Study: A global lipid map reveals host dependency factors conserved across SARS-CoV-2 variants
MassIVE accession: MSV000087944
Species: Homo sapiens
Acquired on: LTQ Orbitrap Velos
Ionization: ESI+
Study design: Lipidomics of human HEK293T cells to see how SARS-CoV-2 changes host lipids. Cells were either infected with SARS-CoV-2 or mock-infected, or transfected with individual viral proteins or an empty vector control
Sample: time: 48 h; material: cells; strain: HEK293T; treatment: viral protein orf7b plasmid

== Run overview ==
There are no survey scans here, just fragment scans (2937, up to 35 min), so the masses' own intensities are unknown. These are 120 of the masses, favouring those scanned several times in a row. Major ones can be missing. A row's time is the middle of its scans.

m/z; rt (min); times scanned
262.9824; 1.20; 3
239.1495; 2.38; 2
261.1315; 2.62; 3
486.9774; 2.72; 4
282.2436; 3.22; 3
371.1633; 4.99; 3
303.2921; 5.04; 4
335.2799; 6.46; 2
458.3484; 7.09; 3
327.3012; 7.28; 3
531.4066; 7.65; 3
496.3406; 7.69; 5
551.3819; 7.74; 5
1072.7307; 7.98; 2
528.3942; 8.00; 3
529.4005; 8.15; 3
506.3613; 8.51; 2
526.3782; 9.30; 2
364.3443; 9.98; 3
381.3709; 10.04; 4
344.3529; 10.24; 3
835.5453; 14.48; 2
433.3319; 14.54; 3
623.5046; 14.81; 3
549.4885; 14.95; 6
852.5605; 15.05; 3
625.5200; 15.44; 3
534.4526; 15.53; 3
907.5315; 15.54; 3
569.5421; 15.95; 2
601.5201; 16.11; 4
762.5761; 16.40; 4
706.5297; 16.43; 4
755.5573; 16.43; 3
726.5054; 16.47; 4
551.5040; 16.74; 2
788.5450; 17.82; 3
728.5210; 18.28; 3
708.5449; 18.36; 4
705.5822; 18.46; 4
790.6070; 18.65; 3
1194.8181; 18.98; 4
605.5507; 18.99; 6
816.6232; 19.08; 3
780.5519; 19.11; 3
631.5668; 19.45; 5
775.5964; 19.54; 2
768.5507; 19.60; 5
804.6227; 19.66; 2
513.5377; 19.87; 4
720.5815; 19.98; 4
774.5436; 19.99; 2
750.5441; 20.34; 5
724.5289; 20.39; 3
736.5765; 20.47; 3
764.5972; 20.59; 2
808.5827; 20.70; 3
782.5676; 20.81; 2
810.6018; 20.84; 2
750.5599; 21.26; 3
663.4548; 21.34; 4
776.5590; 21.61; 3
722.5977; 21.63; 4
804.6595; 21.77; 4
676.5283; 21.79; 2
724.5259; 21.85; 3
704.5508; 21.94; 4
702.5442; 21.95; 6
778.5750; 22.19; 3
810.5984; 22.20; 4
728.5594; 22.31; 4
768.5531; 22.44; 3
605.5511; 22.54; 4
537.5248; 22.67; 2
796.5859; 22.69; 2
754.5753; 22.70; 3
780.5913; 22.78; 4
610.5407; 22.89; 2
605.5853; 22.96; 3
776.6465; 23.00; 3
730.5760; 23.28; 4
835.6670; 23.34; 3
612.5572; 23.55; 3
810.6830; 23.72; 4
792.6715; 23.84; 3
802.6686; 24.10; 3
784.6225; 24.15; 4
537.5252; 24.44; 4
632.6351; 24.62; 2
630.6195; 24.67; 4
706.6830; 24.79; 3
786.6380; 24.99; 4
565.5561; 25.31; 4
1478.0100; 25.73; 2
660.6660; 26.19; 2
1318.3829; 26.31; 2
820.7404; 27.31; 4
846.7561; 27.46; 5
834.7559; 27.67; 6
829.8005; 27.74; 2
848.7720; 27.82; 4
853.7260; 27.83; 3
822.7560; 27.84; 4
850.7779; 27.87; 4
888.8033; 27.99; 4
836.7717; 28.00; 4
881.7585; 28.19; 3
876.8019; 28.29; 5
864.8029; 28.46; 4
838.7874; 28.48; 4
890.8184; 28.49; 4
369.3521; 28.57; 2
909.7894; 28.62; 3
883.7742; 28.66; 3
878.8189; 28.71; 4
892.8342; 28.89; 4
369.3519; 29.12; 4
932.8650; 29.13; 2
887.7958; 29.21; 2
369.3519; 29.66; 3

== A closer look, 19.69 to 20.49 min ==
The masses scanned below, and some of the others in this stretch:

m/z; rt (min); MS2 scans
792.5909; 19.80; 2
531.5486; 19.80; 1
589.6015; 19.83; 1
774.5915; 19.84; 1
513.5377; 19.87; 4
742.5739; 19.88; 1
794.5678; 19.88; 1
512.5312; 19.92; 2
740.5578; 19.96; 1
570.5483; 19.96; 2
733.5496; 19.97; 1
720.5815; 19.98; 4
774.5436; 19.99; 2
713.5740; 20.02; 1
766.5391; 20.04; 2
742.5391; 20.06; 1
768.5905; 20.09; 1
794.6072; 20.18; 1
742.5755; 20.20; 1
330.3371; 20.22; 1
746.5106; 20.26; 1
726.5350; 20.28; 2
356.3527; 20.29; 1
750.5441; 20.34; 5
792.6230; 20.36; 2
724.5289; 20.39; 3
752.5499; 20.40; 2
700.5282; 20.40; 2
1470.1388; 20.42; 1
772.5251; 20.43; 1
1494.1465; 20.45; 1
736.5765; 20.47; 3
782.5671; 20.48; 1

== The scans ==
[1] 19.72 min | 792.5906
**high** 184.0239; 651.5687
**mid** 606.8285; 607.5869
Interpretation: Tentative composition C46H83NO7P+. This scan alone may not settle the call.

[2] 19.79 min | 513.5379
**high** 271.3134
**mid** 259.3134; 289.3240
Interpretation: Reads as inorganic or metal-containing ion. This scan alone may not settle the call.

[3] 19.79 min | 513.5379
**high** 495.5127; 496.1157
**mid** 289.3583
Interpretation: Reads as inorganic or metal-containing ion. This scan alone may not settle the call.

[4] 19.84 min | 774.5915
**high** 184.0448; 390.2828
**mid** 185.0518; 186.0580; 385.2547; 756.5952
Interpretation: Tentative composition C46H80NO8+.
Peak formulas, by exact mass: 184.0448 C4H10NO7+

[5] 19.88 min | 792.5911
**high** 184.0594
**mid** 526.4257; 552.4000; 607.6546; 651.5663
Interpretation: Tentative composition C46H83NO7P+. This scan alone may not settle the call.

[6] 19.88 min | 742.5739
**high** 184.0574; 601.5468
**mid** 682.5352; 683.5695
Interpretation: Tentative composition C42H81NO7P+.

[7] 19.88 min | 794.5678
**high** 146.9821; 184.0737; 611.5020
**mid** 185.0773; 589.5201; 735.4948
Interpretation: Tentative composition C43H82NNaO8P+. Class: Glycerophospholipids.
Peak formulas, by exact mass: 146.9821 C2H5NaO4P+; 589.5201 C38H69O4+; 735.4948 C40H73NaO8P+ loss of C3H9N

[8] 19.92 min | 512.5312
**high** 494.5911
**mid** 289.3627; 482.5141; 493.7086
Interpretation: Reads as inorganic or metal-containing ion.

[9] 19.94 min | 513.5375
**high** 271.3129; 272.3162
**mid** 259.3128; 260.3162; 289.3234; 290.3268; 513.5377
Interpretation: Reads as inorganic or metal-containing ion. This scan alone may not settle the call.

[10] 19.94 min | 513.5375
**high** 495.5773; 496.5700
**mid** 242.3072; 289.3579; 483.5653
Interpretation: Reads as inorganic or metal-containing ion. This scan alone may not settle the call.

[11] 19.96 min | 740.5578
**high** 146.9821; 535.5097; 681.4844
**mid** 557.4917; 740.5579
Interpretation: Tentatively the lipid PC O-32:1 (C40H80NO7P, [M+Na]+).
Peak formulas, by exact mass: 146.9821 C2H5NaO4P+; 535.5097 C35H67O3+; 557.4917 C35H66NaO3+; 681.4844 C37H71NaO7P+ loss of C3H9N; 740.5579 precursor

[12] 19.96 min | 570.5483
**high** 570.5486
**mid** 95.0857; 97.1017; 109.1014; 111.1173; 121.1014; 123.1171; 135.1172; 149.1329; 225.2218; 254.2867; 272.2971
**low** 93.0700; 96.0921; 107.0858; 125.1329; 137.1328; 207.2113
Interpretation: Low-mass fragments fit 149.1329 C11H17+, 137.1328 C10H17+, 135.1172 C10H15+, 125.1329 C9H17+, 123.1171 C9H15+, 121.1014 C9H13+, 111.1173 C8H15+, 109.1014 C8H13+, 107.0858 C8H11+, 97.1017 C7H13+, 95.0857 C7H11+, 93.0700 C7H9+.

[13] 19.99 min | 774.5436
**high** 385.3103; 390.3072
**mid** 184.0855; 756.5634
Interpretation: Tentative composition C45H77NO7P+. This scan alone may not settle the call.

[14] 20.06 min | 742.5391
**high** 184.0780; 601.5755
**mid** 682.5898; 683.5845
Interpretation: Tentative composition C41H77NO8P+. This scan alone may not settle the call.

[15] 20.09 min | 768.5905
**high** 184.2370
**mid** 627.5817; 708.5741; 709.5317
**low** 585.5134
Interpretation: Tentative composition C44H83NO7P+. Much of the strong signal is not assigned to this ion.

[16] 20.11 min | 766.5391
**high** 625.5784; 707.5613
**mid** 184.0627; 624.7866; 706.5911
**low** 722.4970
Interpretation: Tentative composition C43H77NO8P+. This scan alone may not settle the call. Much of the strong signal is not assigned to this ion.

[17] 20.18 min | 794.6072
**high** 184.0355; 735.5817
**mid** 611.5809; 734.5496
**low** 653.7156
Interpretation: Tentative composition C46H85NO7P+.

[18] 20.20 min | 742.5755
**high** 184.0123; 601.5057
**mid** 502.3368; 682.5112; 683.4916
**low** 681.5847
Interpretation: Tentative composition C42H81NO7P+. This scan alone may not settle the call.

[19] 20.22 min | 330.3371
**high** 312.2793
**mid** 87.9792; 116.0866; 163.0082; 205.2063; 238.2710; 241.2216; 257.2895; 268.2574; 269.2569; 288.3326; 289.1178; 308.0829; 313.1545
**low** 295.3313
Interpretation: Tentative composition C20H44NO2+. Much of the strong signal is not assigned to this ion.

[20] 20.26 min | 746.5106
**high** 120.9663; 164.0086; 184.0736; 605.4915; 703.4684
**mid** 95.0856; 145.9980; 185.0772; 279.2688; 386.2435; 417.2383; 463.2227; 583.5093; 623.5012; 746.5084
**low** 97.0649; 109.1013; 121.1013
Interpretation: Tentative composition C41H74NNaO7P+. Class: Glycerophospholipids. This scan alone may not settle the call.
Peak formulas, by exact mass: 95.0856 C7H11+; 97.0649 C6H9O+; 109.1013 C8H13+; 121.1013 C9H13+; 145.9980 C2H6NNaO3P+; 164.0086 C2H8NNaO4P+; 279.2688 C19H35O+; 386.2435 C18H38NNaO4P+; 417.2383 C19H39NaO6P+; 463.2227 C23H37NaO6P+; 583.5093 C39H67O3+; 703.4684 C39H69NaO7P+ loss of C2H5N; 746.5084 precursor

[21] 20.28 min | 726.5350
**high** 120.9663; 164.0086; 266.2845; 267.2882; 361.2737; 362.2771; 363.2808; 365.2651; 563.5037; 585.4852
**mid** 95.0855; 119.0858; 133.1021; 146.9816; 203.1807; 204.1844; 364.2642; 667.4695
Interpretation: Tentative composition C41H75NO7P+. What was isolated is the M+2 isotope of that ion.

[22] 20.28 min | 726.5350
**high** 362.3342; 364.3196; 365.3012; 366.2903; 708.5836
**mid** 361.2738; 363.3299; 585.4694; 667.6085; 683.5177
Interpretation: Tentative composition C41H75NO7P+. What was isolated is the M+2 isotope of that ion.

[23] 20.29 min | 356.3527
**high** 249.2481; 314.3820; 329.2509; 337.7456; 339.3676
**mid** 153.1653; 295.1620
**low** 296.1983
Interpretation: Composition C22H46NO2+; not identified further. Much of the strong signal is not assigned to this ion.

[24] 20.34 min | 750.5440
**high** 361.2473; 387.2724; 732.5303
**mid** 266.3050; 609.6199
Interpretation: Tentative composition C43H77NO7P+. This scan alone may not settle the call.

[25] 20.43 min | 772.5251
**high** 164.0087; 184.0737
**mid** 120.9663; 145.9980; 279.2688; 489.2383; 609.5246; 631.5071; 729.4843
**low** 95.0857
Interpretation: Tentative composition C43H76NNaO7P+. Class: Glycerophospholipids.
Peak formulas, by exact mass: 95.0857 C7H11+; 145.9980 C2H6NNaO3P+; 164.0087 C2H8NNaO4P+; 279.2688 C19H35O+; 489.2383 C25H39NaO6P+; 631.5071 C41H68NaO3+; 729.4843 C41H71NaO7P+ loss of C2H5N

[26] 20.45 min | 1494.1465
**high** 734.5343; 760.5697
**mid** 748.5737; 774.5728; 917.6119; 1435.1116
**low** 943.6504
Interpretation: Tentative composition C80H164N2NaO16P2+. This ion alone may not settle the call. Much of the strong signal is not assigned to this ion.

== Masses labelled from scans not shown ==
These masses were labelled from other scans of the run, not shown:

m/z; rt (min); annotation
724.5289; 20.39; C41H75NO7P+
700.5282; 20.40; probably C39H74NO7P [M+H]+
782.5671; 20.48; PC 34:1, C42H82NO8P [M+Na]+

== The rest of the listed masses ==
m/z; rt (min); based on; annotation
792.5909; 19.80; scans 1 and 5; tentatively C46H83NO7P+
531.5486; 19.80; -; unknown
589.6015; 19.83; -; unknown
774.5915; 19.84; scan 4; tentatively C46H80NO8+
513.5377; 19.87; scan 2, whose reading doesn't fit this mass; unknown
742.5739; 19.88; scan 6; tentatively C42H81NO7P+
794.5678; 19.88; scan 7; tentatively C43H82NNaO8P+
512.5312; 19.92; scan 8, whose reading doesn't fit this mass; unknown
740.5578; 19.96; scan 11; tentatively PC O-32:1, C40H80NO7P [M+Na]+
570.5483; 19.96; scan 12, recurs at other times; unknown (perhaps background, or a peak's tail)
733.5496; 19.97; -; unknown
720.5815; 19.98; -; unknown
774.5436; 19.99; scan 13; tentatively C45H77NO7P+
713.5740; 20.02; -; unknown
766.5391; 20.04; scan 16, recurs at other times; tentatively C43H77NO8P+ (the spectrum may be mixed) (perhaps background, or a peak's tail)
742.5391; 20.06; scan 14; tentatively C41H77NO8P+
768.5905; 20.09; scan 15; tentatively C44H83NO7P+ (the spectrum may be mixed)
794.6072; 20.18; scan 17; tentatively C46H85NO7P+
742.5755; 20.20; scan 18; tentatively C42H81NO7P+
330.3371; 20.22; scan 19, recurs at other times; tentatively C20H44NO2+ (the spectrum may be mixed) (perhaps background, or a peak's tail)
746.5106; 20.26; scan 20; tentatively C41H74NNaO7P+
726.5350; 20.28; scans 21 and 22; perhaps an isotope peak of C41H75NO7P+
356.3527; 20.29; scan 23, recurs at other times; probably C22H46NO2+ (the spectrum may be mixed) (perhaps background, or a peak's tail)
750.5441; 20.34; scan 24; tentatively C43H77NO7P+
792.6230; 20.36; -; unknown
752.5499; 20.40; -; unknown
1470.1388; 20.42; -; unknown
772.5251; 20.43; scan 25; tentatively C43H76NNaO7P+
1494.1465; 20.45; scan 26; tentatively C80H164N2NaO16P2+ (the spectrum may be mixed)
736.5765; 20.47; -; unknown